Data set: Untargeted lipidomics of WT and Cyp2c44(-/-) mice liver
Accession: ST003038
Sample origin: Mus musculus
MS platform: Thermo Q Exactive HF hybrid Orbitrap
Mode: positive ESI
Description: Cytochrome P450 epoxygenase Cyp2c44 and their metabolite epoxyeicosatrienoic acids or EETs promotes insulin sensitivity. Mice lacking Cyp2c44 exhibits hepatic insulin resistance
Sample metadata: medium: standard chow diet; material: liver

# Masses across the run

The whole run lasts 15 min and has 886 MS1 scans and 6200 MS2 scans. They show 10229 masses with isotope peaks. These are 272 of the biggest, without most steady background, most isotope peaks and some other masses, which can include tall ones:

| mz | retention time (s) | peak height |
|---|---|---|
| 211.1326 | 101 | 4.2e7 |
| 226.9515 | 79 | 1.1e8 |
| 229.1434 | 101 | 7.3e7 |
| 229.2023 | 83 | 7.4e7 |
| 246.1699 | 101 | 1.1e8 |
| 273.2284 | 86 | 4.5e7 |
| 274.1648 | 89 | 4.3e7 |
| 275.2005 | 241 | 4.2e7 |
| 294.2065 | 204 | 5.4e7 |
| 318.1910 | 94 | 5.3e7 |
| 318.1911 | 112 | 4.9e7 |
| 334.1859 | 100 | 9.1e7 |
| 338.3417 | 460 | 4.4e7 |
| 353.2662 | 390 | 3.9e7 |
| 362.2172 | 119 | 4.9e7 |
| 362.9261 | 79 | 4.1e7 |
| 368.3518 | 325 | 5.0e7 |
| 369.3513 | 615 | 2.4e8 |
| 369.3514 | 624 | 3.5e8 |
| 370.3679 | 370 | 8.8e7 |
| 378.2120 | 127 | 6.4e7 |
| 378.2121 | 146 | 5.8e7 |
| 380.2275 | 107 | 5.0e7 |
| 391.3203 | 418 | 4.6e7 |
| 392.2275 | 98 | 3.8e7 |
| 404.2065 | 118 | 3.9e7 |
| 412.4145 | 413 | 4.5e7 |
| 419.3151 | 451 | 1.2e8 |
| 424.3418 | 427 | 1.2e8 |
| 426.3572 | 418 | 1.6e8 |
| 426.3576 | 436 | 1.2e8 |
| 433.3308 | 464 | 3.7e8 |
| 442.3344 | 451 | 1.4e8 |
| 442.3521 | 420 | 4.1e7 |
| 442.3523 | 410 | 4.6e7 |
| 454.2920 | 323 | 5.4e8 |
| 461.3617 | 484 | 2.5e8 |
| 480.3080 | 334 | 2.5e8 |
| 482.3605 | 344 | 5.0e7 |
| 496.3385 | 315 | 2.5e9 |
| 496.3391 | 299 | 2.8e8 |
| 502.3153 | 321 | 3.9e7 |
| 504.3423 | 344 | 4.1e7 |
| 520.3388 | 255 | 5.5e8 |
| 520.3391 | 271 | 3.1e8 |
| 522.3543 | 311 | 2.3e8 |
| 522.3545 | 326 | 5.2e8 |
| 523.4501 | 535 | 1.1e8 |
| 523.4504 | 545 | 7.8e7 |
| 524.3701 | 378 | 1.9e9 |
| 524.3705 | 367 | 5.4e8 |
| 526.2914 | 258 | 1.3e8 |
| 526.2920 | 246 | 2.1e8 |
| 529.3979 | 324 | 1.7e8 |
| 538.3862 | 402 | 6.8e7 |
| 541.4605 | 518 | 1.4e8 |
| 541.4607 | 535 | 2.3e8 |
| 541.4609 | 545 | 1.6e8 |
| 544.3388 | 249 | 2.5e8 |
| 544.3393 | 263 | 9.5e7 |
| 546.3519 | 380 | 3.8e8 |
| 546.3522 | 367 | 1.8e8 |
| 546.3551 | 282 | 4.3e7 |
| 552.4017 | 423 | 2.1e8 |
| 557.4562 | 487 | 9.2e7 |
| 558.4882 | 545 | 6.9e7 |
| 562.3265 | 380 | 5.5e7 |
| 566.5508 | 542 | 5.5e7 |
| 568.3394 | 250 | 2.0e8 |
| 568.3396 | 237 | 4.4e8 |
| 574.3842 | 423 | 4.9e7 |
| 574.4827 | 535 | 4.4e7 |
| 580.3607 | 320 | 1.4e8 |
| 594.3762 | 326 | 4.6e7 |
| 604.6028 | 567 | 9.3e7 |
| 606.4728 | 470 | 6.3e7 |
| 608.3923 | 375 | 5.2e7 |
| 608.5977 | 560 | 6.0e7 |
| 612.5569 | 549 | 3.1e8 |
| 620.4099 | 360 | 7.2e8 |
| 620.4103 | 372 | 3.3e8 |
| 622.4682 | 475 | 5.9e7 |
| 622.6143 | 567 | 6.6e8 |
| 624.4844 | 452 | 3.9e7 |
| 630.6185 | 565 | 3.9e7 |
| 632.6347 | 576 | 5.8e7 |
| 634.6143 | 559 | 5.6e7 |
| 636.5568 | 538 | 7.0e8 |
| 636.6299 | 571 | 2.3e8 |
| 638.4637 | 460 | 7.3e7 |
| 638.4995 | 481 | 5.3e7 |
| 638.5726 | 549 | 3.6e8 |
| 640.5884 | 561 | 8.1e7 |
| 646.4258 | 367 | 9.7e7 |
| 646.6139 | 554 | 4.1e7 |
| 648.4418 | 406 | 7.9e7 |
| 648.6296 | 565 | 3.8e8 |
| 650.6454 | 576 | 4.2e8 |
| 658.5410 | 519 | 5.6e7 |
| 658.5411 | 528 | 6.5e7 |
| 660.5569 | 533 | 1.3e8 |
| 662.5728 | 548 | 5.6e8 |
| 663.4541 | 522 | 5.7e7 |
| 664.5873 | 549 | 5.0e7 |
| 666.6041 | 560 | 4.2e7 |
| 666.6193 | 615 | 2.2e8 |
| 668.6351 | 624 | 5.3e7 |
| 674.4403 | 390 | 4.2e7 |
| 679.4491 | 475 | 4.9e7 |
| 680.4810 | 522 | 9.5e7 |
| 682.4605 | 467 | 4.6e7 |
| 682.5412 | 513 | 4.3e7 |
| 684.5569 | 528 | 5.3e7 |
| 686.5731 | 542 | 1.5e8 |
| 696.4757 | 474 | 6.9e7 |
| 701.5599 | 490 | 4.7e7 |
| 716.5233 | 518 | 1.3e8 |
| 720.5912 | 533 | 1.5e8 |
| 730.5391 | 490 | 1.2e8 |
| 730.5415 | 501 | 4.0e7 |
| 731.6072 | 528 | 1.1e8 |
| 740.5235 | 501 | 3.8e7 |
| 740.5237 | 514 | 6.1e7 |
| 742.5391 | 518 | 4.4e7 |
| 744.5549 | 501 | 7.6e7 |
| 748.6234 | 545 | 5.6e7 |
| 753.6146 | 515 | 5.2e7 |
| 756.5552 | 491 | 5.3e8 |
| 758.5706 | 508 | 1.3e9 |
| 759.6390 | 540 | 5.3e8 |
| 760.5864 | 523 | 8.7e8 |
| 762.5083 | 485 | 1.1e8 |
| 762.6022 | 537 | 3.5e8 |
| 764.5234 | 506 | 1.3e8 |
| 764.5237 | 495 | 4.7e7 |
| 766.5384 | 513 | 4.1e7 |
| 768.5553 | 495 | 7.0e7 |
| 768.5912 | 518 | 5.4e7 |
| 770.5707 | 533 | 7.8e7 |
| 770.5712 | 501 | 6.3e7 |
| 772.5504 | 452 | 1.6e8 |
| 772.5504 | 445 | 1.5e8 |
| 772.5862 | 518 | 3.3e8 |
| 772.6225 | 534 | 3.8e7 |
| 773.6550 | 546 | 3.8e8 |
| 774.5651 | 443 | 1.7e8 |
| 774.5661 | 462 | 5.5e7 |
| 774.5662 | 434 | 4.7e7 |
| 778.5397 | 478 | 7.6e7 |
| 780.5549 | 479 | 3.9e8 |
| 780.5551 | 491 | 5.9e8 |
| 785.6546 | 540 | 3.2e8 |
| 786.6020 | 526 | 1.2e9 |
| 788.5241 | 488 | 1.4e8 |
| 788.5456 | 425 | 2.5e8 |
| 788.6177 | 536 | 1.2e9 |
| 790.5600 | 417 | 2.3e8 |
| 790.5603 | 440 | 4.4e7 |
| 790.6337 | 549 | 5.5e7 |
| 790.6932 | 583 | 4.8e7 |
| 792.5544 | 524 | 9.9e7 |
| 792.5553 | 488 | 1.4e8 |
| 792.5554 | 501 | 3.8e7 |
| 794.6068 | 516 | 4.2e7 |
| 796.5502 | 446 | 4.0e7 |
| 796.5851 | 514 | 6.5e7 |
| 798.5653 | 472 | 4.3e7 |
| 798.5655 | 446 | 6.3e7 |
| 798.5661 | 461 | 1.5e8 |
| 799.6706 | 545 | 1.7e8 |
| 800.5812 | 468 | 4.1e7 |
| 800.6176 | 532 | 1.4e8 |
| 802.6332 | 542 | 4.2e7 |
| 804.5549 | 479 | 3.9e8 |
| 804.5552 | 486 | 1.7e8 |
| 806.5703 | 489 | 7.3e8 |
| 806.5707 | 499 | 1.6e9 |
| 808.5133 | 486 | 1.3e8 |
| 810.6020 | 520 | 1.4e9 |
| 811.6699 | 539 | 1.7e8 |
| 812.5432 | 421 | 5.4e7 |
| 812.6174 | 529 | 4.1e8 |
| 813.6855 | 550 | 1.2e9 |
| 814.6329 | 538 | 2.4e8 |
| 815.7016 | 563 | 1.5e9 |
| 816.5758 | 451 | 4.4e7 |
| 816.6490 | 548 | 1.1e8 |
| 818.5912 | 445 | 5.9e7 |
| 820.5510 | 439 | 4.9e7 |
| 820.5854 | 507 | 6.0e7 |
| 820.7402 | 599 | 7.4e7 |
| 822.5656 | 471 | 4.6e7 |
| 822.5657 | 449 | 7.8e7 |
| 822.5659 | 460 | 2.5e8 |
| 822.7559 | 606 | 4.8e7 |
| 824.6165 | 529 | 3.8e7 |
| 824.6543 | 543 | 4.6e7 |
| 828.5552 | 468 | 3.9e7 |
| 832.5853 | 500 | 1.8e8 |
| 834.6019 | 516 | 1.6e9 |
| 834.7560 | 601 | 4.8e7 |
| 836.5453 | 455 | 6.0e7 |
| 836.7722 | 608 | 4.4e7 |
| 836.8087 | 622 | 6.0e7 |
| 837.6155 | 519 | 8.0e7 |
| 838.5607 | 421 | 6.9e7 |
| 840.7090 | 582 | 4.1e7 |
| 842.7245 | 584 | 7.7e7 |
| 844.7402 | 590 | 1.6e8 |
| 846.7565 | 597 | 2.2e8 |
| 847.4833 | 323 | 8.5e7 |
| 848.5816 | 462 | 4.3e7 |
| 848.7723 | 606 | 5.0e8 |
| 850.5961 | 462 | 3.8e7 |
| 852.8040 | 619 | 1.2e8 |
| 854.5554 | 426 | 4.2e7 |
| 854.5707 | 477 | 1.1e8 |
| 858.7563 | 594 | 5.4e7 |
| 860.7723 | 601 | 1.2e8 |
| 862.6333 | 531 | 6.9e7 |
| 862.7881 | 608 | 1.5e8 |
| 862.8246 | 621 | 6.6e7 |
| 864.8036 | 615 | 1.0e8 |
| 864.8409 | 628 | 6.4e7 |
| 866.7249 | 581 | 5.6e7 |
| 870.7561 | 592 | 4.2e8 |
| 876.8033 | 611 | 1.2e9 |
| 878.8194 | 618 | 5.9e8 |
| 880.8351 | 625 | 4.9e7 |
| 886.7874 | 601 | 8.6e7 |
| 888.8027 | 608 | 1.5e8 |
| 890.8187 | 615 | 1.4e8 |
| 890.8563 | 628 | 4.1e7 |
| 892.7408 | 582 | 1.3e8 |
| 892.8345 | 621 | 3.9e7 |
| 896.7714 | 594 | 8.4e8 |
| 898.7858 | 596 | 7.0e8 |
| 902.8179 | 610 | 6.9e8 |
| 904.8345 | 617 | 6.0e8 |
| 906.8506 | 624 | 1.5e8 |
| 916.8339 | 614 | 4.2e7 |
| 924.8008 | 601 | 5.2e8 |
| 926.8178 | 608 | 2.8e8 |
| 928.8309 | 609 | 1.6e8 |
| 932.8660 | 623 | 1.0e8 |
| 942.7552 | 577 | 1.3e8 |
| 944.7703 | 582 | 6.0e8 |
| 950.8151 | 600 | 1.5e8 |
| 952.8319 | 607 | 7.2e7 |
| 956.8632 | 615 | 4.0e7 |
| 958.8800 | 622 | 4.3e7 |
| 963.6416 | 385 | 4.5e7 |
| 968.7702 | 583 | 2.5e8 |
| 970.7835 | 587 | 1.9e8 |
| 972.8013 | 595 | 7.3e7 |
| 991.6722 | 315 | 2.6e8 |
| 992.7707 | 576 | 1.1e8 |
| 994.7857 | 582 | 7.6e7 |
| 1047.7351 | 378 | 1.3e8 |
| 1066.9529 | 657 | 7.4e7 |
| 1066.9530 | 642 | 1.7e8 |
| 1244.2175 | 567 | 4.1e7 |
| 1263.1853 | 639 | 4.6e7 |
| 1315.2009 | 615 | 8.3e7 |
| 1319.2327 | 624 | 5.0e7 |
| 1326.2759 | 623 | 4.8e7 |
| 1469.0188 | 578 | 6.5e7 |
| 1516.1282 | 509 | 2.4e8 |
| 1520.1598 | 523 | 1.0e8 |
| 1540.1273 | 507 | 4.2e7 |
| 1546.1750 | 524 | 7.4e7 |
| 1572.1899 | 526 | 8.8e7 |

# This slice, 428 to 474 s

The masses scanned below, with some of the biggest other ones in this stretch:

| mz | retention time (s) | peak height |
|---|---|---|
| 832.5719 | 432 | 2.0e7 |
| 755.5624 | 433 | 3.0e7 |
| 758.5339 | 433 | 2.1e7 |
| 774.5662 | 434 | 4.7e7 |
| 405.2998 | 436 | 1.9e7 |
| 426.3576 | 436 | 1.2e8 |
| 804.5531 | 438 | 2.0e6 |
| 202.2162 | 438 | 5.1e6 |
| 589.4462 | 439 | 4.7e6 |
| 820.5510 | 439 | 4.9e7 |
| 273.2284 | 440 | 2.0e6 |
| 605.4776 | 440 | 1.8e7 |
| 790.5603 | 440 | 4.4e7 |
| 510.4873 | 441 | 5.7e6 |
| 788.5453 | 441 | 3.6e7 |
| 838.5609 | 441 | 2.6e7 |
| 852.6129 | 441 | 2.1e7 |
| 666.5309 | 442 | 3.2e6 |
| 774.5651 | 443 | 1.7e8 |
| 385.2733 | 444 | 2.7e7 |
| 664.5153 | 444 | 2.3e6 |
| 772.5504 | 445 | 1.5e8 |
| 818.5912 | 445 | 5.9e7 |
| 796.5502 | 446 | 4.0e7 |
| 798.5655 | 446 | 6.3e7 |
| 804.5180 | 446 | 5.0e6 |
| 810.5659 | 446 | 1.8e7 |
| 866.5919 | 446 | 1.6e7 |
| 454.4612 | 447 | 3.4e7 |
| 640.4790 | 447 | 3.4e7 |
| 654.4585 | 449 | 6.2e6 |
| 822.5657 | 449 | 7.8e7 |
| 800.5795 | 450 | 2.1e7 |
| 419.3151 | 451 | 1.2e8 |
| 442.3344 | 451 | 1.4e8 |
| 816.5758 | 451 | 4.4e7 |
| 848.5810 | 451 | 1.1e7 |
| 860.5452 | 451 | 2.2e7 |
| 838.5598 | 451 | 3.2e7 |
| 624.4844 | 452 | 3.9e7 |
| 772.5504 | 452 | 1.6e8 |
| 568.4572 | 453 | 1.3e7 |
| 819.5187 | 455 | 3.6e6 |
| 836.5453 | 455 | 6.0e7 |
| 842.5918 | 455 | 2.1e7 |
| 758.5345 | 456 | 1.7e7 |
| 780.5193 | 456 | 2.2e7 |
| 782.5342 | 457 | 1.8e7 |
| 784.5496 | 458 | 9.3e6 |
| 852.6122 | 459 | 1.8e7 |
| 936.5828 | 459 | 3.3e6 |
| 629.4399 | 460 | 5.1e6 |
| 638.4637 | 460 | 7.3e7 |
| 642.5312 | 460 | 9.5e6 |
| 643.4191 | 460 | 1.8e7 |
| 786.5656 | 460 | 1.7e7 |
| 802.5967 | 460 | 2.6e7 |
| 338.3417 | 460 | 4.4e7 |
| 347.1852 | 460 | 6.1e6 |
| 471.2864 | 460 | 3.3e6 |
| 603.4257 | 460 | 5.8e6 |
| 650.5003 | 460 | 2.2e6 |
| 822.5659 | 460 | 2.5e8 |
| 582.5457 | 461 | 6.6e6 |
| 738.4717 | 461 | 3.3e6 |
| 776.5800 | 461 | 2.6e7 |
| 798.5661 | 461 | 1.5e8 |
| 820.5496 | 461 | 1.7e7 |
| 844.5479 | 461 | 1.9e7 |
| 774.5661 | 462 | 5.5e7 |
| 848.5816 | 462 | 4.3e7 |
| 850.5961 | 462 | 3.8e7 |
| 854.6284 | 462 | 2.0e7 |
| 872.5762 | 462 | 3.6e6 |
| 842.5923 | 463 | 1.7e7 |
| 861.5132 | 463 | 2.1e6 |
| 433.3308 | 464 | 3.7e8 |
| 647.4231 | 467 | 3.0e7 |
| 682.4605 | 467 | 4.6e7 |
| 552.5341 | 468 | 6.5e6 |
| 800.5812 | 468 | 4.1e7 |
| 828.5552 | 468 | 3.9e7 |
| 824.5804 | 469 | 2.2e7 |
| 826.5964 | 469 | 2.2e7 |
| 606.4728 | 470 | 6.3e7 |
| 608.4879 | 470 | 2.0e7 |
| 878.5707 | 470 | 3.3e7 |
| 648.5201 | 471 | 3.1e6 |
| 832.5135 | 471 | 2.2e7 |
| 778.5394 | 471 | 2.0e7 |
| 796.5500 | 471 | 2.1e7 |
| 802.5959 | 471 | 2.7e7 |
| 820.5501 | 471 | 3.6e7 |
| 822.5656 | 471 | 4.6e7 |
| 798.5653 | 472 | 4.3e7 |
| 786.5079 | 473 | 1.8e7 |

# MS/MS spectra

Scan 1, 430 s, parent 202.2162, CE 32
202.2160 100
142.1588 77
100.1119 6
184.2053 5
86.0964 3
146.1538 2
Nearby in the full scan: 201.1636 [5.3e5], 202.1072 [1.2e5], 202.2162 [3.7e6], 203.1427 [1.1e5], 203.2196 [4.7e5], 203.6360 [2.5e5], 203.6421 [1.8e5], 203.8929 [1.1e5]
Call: C12H28NO+; most likely C12H27NO as [M+H]+. No structure assigned.
Chance of each structure for C12H27NO [M+H]+:
- 4-(dibutylamino)butan-2-ol, CCCCN(CCCC)CCC(C)O (in silico) 16%
- other 84%
Annotated peaks:
- 202.2160 = C12H28NO+ (precursor)
- 184.2053 = C12H26N+
- 142.1588 = C9H20N+
- 100.1119 = C6H14N+

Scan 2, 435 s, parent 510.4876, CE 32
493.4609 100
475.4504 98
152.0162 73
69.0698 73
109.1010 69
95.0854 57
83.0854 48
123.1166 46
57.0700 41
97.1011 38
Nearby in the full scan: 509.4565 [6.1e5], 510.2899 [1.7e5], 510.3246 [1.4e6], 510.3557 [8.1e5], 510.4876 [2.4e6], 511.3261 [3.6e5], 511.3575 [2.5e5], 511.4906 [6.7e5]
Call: The ion is C32H64NO3+.
Annotated peaks:
- 493.4609 = C32H61O3+
- 475.4504 = C32H59O2+
- 109.1010 = C8H13+
- 97.1011 = C7H13+
- 95.0854 = C7H11+
- 83.0854 = C6H11+
- 69.0698 = C5H9+
- 57.0700 = C4H9+

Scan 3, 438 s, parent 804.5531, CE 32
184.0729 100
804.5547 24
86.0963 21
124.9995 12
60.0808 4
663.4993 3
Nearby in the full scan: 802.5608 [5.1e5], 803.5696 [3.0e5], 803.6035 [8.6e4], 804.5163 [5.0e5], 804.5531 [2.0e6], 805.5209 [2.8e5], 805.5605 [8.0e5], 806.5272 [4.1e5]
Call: Fragments are those of a phosphatidylcholine. Mass fits PC 38:7, C46H78NO8P, as [M+H]+. Only the total of carbons and double bonds is known.
Annotated peaks:
- 804.5547 = C46H79NO8P+ (precursor)
- 184.0729 = C5H15NO4P+
- 124.9995 = C2H6O4P+
- 86.0963 = C5H12N+
- 60.0808 = C3H10N+

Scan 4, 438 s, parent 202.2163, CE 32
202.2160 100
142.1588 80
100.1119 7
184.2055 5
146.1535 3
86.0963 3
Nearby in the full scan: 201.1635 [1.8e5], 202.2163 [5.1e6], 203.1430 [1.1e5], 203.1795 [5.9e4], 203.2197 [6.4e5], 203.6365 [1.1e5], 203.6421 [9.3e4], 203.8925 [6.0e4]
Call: C12H28NO+; most likely C12H27NO as [M+H]+. No structure assigned.
Chance of each structure for C12H27NO [M+H]+:
- 4-(dibutylamino)butan-2-ol, CCCCN(CCCC)CCC(C)O (in silico) 16%
- other 84%
Annotated peaks:
- 202.2160 = C12H28NO+ (precursor)
- 184.2055 = C12H26N+
- 142.1588 = C9H20N+
- 100.1119 = C6H14N+

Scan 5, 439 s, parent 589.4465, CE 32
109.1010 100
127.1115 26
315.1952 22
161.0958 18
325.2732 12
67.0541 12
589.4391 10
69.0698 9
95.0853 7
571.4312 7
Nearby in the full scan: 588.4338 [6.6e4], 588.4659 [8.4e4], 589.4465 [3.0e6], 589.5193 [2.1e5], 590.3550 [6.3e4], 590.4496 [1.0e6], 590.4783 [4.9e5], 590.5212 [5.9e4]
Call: The ion is C36H61O6+.
Annotated peaks:
- 589.4391 = C36H61O6+ (precursor)
- 571.4312 = C36H59O5+
- 325.2732 = C20H37O3+
- 315.1952 = C20H27O3+
- 161.0958 = C11H13O+
- 127.1115 = C8H15O+
- 109.1010 = C8H13+
- 95.0853 = C7H11+
- 69.0698 = C5H9+
- 67.0541 = C5H7+

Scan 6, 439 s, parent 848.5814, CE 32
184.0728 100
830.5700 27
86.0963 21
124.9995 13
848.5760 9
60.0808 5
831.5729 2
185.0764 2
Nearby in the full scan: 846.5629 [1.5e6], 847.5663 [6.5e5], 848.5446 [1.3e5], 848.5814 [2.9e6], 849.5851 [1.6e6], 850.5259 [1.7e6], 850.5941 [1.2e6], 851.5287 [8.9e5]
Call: C48H83NO9P+; most likely C48H82NO9P as [M+H]+. No structure assigned.
Annotated peaks:
- 848.5760 = C48H83NO9P+ (precursor)
- 830.5700 = C48H81NO8P+
- 184.0728 = C5H15NO4P+
- 124.9995 = C2H6O4P+
- 86.0963 = C5H12N+
- 60.0808 = C3H10N+

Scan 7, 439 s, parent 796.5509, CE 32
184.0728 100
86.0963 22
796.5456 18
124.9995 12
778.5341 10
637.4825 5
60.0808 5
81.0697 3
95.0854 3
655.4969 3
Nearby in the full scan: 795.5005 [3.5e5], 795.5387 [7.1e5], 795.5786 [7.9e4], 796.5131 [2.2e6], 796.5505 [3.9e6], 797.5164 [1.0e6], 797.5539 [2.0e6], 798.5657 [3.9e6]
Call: The ion is C42H80NNaO9P+. Another ion of the same compound would help confirm this.
Annotated peaks:
- 796.5456 = C42H80NNaO9P+ (precursor)
- 778.5341 = C42H78NNaO8P+
- 86.0963 = C5H12N+
- 60.0808 = C3H10N+

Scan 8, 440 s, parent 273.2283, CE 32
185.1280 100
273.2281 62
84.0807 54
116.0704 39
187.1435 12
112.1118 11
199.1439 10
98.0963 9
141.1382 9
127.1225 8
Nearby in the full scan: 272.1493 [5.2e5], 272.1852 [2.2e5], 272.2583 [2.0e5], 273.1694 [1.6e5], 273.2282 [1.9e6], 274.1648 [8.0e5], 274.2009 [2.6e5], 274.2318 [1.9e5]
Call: C13H29N4O2+; most likely C13H28N4O2 as [M+H]+. No structure assigned.
Annotated peaks:
- 273.2281 = C13H29N4O2+ (precursor)
- 199.1439 = C10H19N2O2+
- 187.1435 = C9H19N2O2+
- 185.1280 = C9H17N2O2+
- 141.1382 = C8H17N2+
- 127.1225 = C7H15N2+
- 116.0704 = C5H10NO2+
- 112.1118 = C7H14N+
- 98.0963 = C6H12N+
- 84.0807 = C5H10N+

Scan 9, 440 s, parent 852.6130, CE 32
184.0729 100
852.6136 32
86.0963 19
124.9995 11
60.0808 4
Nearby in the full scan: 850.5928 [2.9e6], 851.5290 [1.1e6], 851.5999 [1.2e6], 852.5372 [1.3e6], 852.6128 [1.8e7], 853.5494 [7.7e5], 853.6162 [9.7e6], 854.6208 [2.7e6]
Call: Likely the lipid PC 40:5;O (C48H86NO9P, [M+H]+).
Annotated peaks:
- 852.6136 = C48H87NO9P+ (precursor)
- 184.0729 = C5H15NO4P+
- 124.9995 = C2H6O4P+
- 86.0963 = C5H12N+

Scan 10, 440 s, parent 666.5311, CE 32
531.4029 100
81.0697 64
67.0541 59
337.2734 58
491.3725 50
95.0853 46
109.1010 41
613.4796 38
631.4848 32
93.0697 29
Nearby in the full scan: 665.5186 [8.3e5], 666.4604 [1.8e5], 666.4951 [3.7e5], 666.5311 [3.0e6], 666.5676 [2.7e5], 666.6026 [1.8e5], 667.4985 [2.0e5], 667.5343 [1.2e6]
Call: Formula candidates: C39H72NO7+, score 0.60. Assuming C39H72NO7+: fragment formulas: 613.4796 C39H65O5+, 491.3725 C30H51O5+, 337.2734 C21H37O3+, 109.1010 C8H13+, 95.0853 C7H11+, 93.0697 C7H9+, 81.0697 C6H9+, 67.0541 C5H7+. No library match. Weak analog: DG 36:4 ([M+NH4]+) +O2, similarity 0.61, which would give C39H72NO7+.

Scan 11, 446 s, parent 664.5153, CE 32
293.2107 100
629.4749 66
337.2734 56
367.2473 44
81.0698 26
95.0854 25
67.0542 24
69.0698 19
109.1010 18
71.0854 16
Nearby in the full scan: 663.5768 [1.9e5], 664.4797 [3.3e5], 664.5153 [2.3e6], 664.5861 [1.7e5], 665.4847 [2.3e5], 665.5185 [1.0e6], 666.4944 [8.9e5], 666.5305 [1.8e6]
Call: Ion formula probably C39H70NO7+.
Annotated peaks:
- 629.4749 = C39H65O6+
- 367.2473 = C21H35O5+
- 337.2734 = C21H37O3+
- 293.2107 = C18H29O3+
- 109.1010 = C8H13+
- 95.0854 = C7H11+
- 81.0698 = C6H9+
- 71.0854 = C5H11+
- 69.0698 = C5H9+
- 67.0542 = C5H7+

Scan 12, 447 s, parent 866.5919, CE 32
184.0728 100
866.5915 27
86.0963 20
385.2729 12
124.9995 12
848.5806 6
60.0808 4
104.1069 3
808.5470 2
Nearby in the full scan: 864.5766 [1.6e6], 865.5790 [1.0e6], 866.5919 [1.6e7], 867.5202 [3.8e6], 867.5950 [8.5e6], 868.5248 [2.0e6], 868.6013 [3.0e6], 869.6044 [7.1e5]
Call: A weak lead: PC 40:6;O2, C48H84NO10P, [M+H]+.
Annotated peaks:
- 866.5915 = C48H85NO10P+ (precursor)
- 848.5806 = C48H83NO9P+
- 184.0728 = C5H15NO4P+
- 124.9995 = C2H6O4P+
- 86.0963 = C5H12N+

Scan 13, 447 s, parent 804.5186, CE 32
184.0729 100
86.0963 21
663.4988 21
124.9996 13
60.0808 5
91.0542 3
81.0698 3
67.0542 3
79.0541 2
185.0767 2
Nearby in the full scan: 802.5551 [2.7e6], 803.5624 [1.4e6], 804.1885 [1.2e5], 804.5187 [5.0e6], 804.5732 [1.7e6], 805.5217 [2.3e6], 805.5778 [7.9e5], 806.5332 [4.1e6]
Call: Ion formula probably C43H76NNaO9P+. Another ion of the same compound would help confirm this.
Annotated peaks:
- 86.0963 = C5H12N+
- 60.0808 = C3H10N+

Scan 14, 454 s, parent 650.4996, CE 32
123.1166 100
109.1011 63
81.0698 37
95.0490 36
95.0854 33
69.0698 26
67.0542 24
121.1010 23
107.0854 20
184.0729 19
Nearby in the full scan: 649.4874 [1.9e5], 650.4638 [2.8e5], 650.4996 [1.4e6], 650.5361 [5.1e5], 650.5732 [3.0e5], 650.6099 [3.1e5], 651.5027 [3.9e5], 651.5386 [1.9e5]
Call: Formula candidates: C38H68NO7+, score 0.62. Assuming C38H68NO7+: assigned product ions: 109.1011 C8H13+, 107.0854 C8H11+, 95.0854 C7H11+, 95.0490 C6H7O+, 81.0698 C6H9+, 69.0698 C5H9+, 67.0542 C5H7+. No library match. The spectrum may be mixed.

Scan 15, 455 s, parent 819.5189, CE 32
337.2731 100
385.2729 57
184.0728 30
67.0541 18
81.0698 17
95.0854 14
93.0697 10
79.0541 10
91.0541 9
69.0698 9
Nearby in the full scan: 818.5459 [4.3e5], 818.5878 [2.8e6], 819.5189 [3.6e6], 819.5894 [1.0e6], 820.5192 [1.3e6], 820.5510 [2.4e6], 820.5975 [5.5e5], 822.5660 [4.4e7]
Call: Ion formula probably C46H76O10P+.
Annotated peaks:
- 337.2731 = C21H37O3+
- 95.0854 = C7H11+
- 93.0697 = C7H9+
- 91.0541 = C7H7+
- 81.0698 = C6H9+
- 79.0541 = C6H7+
- 69.0698 = C5H9+
- 67.0541 = C5H7+

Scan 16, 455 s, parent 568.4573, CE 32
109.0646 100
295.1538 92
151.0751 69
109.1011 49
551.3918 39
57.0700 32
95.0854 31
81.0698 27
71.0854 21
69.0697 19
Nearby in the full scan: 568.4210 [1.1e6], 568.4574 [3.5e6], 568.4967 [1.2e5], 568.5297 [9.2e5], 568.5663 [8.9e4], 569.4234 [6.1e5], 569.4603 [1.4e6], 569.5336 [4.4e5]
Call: Ion formula probably C33H62NO6+.
Annotated peaks:
- 295.1538 = C16H23O5+
- 151.0751 = C9H11O2+
- 109.1011 = C8H13+
- 109.0646 = C7H9O+
- 95.0854 = C7H11+
- 81.0698 = C6H9+
- 71.0854 = C5H11+
- 69.0697 = C5H9+
- 57.0700 = C4H9+

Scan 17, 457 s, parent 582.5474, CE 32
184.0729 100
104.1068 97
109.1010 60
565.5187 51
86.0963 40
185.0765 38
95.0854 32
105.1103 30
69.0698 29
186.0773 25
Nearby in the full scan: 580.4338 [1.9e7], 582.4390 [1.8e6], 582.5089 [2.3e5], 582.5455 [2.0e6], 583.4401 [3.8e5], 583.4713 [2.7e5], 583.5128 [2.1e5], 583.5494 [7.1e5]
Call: Neutral losses: NH3 to 565.5187. Small ions: 109.1010 C8H13+, 104.1068 C5H14NO+, 95.0854 C7H11+, 86.0963 C5H12N+, 69.0698 C5H9+. Commonly read as 104.1068 (choline), though other structures fit. No formula scored well. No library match. The spectrum may be mixed.

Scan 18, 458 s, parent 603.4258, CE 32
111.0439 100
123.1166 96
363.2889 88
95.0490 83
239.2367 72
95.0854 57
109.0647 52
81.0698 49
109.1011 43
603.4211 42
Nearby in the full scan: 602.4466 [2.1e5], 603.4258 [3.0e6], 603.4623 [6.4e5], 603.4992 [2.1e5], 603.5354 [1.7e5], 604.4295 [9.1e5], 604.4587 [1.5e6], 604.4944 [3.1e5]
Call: The ion is C36H59O7+.
Annotated peaks:
- 603.4211 = C36H59O7+ (precursor)
- 363.2889 = C23H39O3+
- 239.2367 = C16H31O+
- 111.0439 = C6H7O2+
- 109.1011 = C8H13+
- 109.0647 = C7H9O+
- 95.0854 = C7H11+
- 95.0490 = C6H7O+
- 81.0698 = C6H9+

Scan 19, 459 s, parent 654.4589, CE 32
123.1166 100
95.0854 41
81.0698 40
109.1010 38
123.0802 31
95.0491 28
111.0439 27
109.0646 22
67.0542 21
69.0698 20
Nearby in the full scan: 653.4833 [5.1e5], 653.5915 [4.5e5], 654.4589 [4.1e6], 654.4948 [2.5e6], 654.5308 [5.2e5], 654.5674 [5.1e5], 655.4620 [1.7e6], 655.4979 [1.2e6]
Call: Ion formula probably C36H64NO9+.
Annotated peaks:
- 111.0439 = C6H7O2+
- 109.1010 = C8H13+
- 109.0646 = C7H9O+
- 95.0854 = C7H11+
- 95.0491 = C6H7O+
- 81.0698 = C6H9+
- 69.0698 = C5H9+
- 67.0542 = C5H7+

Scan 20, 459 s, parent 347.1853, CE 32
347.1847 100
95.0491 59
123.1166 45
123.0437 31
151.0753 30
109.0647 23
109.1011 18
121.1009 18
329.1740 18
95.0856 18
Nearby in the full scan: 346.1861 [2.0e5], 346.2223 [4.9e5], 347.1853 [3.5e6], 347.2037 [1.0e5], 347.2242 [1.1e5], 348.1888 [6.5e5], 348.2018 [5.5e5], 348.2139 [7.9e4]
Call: The ion is C20H27O5+.
Annotated peaks:
- 347.1847 = C20H27O5+ (precursor)
- 329.1740 = C20H25O4+
- 151.0753 = C9H11O2+
- 123.0437 = C7H7O2+
- 109.1011 = C8H13+
- 109.0647 = C7H9O+
- 95.0856 = C7H11+
- 95.0491 = C6H7O+

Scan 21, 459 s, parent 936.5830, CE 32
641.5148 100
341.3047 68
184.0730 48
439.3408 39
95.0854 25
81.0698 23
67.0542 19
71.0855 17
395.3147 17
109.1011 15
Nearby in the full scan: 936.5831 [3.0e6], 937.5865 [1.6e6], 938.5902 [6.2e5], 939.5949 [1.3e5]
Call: Small ions: 109.1011 C8H13+, 95.0854 C7H11+, 81.0698 C6H9+, 71.0855 C5H11+, 67.0542 C5H7+. No formula scored well. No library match.

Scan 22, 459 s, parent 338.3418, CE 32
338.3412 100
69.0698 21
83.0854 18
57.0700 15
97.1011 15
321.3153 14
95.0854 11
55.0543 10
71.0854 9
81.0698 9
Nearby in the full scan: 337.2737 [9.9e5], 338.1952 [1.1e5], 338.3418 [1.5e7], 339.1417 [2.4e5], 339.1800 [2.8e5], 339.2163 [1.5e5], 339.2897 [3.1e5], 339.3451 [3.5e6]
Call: The ion is C22H44NO+. Class: Fatty Acyls. Possibly formed in the source.
Annotated peaks:
- 338.3412 = C22H44NO+ (precursor)
- 321.3153 = C22H41O+
- 97.1011 = C7H13+
- 95.0854 = C7H11+
- 83.0854 = C6H11+
- 81.0698 = C6H9+
- 71.0854 = C5H11+
- 69.0698 = C5H9+
- 57.0700 = C4H9+
- 55.0543 = C4H7+

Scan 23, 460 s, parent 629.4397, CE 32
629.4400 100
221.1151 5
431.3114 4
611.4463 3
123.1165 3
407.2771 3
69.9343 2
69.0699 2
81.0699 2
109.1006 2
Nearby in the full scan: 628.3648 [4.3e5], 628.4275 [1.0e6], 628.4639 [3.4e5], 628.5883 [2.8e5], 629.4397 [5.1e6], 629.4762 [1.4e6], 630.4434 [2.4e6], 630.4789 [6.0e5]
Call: C36H62NaO7+; most likely C36H62O7 as [M+Na]+. No structure assigned. Another ion of the same compound would help confirm this.
Annotated peaks:
- 629.4400 = C36H62NaO7+ (precursor)
- 431.3114 = C25H44NaO4+
- 221.1151 = C11H18NaO3+
- 109.1006 = C8H13+
- 81.0699 = C6H9+
- 69.0699 = C5H9+

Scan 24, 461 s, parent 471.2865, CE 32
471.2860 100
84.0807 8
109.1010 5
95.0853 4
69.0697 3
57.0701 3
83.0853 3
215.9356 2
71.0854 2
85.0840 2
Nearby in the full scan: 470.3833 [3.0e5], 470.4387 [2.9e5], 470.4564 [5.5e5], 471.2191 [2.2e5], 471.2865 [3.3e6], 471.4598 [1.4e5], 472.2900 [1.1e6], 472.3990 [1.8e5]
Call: Small ions: 109.1010 C8H13+, 95.0853 C7H11+, 84.0807 C5H10N+, 83.0853 C6H11+, 71.0854 C5H11+, 69.0697 C5H9+, 57.0701 C4H9+. Commonly read as 84.0807 (lysine or pipecolate immonium), though other structures fit. Formula candidates: C27H39N2O5+, score 0.15. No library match.

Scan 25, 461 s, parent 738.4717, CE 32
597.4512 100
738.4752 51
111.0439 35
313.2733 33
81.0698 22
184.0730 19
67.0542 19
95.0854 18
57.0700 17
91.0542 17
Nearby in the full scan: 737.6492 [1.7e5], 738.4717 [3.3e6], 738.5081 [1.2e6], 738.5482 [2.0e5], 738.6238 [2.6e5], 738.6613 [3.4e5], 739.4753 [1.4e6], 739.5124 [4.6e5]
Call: Neutral losses: C2H8NO4P to 597.4512. Small ions: 95.0854 C7H11+, 91.0542 C7H7+, 81.0698 C6H9+, 67.0542 C5H7+, 57.0700 C4H9+. Commonly read as 91.0542 (benzyl or tropylium), though other structures fit. Formula candidates: C40H69NO9P+, score 0.33. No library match. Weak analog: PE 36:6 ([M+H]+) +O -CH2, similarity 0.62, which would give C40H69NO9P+.

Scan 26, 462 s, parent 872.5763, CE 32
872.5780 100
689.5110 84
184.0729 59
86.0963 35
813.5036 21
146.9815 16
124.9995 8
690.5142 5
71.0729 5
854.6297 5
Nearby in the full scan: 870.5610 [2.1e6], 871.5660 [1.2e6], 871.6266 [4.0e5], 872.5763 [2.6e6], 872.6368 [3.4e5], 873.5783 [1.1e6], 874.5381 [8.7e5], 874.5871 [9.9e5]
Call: Likely the lipid PC 40:6;O (C48H84NO9P, [M+Na]+). Another ion of the same compound would help confirm this.
Annotated peaks:
- 872.5780 = C48H84NNaO9P+ (precursor)
- 813.5036 = C45H75NaO9P+
- 146.9815 = C2H5NaO4P+
- 86.0963 = C5H12N+

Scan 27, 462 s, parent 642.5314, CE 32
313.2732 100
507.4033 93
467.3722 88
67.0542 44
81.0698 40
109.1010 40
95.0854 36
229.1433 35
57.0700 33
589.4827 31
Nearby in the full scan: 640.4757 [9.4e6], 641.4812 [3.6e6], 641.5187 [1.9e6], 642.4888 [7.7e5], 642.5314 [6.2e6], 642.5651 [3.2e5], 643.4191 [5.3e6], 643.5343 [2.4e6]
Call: Ion formula probably C37H72NO7+.
Annotated peaks:
- 589.4827 = C37H65O5+
- 467.3722 = C28H51O5+
- 313.2732 = C19H37O3+
- 229.1433 = C12H21O4+
- 109.1010 = C8H13+
- 95.0854 = C7H11+
- 81.0698 = C6H9+
- 67.0542 = C5H7+
- 57.0700 = C4H9+

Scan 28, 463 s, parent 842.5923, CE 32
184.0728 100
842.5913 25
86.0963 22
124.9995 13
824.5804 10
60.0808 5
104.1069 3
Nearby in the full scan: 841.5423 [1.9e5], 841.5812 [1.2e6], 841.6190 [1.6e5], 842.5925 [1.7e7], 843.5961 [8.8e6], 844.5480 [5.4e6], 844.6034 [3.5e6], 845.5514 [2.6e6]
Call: A weak lead: PC 38:4;O2, C46H84NO10P, [M+H]+.
Annotated peaks:
- 842.5913 = C46H85NO10P+ (precursor)
- 824.5804 = C46H83NO9P+
- 184.0728 = C5H15NO4P+
- 124.9995 = C2H6O4P+
- 86.0963 = C5H12N+
- 60.0808 = C3H10N+

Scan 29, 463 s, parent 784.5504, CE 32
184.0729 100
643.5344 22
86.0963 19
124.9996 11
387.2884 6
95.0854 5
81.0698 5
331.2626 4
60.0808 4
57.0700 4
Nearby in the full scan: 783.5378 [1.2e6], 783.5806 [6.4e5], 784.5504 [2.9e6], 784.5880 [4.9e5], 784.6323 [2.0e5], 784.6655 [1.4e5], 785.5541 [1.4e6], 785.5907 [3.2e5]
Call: Ion formula probably C43H79NO9P+.
Annotated peaks:
- 387.2884 = C25H39O3+
- 331.2626 = C22H35O2+
- 184.0729 = C5H15NO4P+
- 124.9996 = C2H6O4P+
- 95.0854 = C7H11+
- 86.0963 = C5H12N+
- 81.0698 = C6H9+
- 60.0808 = C3H10N+

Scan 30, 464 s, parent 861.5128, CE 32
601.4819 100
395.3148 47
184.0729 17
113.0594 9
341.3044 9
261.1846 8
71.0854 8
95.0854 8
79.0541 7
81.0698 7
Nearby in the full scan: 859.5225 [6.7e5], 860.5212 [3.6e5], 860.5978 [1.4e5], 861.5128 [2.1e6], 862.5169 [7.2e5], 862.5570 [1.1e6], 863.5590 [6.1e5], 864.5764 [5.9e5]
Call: Small ions: 95.0854 C7H11+, 81.0698 C6H9+, 79.0541 C6H7+, 71.0854 C5H11+. No formula scored well. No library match.

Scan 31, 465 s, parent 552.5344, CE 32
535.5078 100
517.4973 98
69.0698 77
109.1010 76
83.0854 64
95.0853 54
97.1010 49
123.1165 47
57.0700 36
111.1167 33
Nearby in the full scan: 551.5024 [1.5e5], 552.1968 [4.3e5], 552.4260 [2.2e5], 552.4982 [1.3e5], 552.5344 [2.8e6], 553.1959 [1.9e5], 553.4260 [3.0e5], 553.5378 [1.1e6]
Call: Ion formula probably C35H70NO3+.
Annotated peaks:
- 535.5078 = C35H67O3+
- 517.4973 = C35H65O2+
- 111.1167 = C8H15+
- 109.1010 = C8H13+
- 97.1010 = C7H13+
- 95.0853 = C7H11+
- 83.0854 = C6H11+
- 69.0698 = C5H9+
- 57.0700 = C4H9+

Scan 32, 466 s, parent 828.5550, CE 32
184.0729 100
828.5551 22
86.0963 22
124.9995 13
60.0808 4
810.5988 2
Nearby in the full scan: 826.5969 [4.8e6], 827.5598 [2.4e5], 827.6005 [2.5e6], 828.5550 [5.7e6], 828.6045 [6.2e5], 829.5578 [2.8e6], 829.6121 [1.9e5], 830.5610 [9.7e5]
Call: Level 3: PC 40:9 | C48H78NO8P | [M+H]+.
Annotated peaks:
- 828.5551 = C48H79NO8P+ (precursor)
- 184.0729 = C5H15NO4P+
- 124.9995 = C2H6O4P+
- 86.0963 = C5H12N+
- 60.0808 = C3H10N+

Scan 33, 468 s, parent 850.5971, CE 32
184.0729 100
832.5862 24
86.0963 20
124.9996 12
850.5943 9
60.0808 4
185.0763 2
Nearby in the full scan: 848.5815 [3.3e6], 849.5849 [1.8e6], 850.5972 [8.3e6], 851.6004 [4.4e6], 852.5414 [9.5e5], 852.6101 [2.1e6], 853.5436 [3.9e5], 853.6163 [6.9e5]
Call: Comes out with scan 26, and together they fit one molecule, C48H84NO9P, as [M+Na]+ there and [M+H]+ here. Likely the lipid PC 40:6;O (C48H84NO9P, [M+H]+).
Annotated peaks:
- 850.5943 = C48H85NO9P+ (precursor)
- 832.5862 = C48H83NO8P+
- 184.0729 = C5H15NO4P+
- 124.9996 = C2H6O4P+
- 86.0963 = C5H12N+
- 60.0808 = C3H10N+

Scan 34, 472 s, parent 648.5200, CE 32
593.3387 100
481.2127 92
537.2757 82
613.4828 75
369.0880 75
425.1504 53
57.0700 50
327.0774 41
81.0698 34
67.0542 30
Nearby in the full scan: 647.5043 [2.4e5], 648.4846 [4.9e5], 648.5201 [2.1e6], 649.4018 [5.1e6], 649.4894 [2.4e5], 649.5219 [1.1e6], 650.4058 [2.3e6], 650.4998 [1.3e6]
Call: The ion is C39H70NO6+. This scan alone may not settle the call.
Annotated peaks:
- 613.4828 = C39H65O5+
- 81.0698 = C6H9+
- 67.0542 = C5H7+
- 57.0700 = C4H9+

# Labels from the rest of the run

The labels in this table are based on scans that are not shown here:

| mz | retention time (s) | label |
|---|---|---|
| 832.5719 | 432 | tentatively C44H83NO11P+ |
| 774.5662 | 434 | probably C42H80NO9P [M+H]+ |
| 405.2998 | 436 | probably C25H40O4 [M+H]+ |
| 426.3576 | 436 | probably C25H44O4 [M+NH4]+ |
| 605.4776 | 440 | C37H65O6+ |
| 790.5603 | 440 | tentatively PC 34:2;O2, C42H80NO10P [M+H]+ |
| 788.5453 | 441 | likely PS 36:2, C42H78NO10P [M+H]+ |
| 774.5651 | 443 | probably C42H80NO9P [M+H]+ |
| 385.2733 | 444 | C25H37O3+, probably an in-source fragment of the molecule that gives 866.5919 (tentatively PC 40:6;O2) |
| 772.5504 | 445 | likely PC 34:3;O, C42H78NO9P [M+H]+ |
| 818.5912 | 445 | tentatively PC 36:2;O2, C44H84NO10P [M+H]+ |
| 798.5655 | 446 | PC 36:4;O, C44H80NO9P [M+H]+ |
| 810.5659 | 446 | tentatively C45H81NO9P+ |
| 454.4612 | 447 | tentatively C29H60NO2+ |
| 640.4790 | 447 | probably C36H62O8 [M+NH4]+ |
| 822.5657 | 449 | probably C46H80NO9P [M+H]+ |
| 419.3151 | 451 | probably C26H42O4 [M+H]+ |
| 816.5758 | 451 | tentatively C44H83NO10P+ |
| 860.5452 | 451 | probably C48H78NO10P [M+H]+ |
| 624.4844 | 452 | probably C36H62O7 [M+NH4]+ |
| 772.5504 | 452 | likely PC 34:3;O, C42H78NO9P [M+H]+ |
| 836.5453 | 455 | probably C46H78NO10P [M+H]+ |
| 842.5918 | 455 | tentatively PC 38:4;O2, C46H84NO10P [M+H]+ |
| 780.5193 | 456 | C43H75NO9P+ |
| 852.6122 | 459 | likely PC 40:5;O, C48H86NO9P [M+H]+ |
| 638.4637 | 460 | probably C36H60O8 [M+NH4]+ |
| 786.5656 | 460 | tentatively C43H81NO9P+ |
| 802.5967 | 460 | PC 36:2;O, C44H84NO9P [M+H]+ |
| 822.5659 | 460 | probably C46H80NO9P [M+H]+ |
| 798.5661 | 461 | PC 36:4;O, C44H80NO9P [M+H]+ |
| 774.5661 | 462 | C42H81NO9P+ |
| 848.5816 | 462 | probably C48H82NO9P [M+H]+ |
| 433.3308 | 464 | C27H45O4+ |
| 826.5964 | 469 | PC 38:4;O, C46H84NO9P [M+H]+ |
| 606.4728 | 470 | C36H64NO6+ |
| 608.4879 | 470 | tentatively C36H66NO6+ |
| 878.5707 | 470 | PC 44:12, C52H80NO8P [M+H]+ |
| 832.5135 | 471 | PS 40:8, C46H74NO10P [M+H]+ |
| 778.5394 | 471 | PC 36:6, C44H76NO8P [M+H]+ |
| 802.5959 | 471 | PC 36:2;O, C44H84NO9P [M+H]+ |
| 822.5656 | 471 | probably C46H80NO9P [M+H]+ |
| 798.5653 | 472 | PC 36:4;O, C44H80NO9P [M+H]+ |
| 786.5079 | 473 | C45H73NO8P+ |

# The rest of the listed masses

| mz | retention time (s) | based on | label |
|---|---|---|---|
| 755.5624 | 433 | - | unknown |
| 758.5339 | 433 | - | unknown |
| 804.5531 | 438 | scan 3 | PC 38:7, C46H78NO8P [M+H]+ |
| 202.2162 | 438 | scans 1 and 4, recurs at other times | probably C12H27NO [M+H]+ (perhaps background, or a peak's tail) |
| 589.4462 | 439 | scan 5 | C36H61O6+ |
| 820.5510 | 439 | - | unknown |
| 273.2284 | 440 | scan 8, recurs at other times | probably C13H28N4O2 [M+H]+ (perhaps background, or a peak's tail) |
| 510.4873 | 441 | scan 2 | C32H64NO3+ |
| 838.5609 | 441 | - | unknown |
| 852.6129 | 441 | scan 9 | likely PC 40:5;O, C48H86NO9P [M+H]+ |
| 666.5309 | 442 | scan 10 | unknown |
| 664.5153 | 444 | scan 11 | tentatively C39H70NO7+ |
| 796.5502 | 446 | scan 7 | probably C42H80NNaO9P+ |
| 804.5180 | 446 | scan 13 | tentatively C43H76NNaO9P+ |
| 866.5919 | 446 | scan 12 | tentatively PC 40:6;O2, C48H84NO10P [M+H]+ |
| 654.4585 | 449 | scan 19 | tentatively C36H64NO9+ |
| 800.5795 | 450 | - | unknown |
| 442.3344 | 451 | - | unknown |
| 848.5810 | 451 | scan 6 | probably C48H82NO9P [M+H]+ |
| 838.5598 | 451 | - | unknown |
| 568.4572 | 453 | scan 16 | tentatively C33H62NO6+ |
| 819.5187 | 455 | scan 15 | tentatively C46H76O10P+ |
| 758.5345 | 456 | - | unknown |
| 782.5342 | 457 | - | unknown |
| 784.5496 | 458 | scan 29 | tentatively C43H79NO9P+ |
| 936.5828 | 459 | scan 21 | unknown |
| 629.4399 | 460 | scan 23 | probably C36H62O7 [M+Na]+ |
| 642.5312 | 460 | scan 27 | tentatively C37H72NO7+ |
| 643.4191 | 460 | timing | probably [M+Na]+ of the molecule that gives 638.4637 (C36H60O8) |
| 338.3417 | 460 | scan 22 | C22H44NO+ |
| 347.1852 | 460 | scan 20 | C20H27O5+ |
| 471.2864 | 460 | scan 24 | unknown |
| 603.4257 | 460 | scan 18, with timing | probably [M+H-H2O]+ of the molecule that gives 638.4637 (C36H60O8) |
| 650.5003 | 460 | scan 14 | unknown |
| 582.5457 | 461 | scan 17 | unknown |
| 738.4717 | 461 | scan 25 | unknown |
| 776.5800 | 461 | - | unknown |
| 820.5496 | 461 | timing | probably [M+Na]+ of the molecule that gives 798.5661 (PC 36:4;O) |
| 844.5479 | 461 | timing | probably [M+Na]+ of the molecule that gives 822.5659 (C46H80NO9P) |
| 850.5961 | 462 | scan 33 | likely PC 40:6;O, C48H84NO9P [M+H]+ |
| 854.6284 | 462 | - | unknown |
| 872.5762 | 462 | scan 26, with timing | probably [M+Na]+ of the molecule that gives 850.5961 (likely PC 40:6;O) |
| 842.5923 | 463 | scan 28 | tentatively PC 38:4;O2, C46H84NO10P [M+H]+ |
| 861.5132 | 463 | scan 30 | unknown |
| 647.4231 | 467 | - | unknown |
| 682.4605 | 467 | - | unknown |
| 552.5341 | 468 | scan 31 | tentatively C35H70NO3+ |
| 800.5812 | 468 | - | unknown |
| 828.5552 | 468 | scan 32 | PC 40:9, C48H78NO8P [M+H]+ |
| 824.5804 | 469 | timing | probably [M+Na]+ of the molecule that gives 802.5959 (PC 36:2;O) |
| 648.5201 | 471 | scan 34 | probably C39H70NO6+ |
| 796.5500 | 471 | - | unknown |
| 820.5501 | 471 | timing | probably [M+Na]+ of the molecule that gives 798.5653 (PC 36:4;O) |

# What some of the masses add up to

- At 446 s, 2 masses probably come from one molecule, tentatively PC 40:6;O2 (C48H84NO10P): 866.5919 [M+H]+ and 385.2733 fragment.
- At 460 s, 3 masses probably come from one molecule, C36H60O8: 638.4637 [M+NH4]+, 643.4191 [M+Na]+ and 603.4257 [M+H-H2O]+.
- At 460 s, 2 masses probably come from one molecule, C46H80NO9P: 822.5659 [M+H]+ and 844.5479 [M+Na]+.
- At 461 s, 2 masses probably come from one molecule, PC 36:4;O (C44H80NO9P): 798.5661 [M+H]+ and 820.5496 [M+Na]+.
- At 462 s, 2 masses probably come from one molecule, likely PC 40:6;O (C48H84NO9P): 850.5961 [M+H]+ and 872.5762 [M+Na]+.
- At 471 s, 2 masses probably come from one molecule, PC 36:2;O (C44H84NO9P): 802.5959 [M+H]+ and 824.5804 [M+Na]+.
- At 472 s, 2 masses probably come from one molecule, PC 36:4;O (C44H80NO9P): 798.5653 [M+H]+ and 820.5501 [M+Na]+.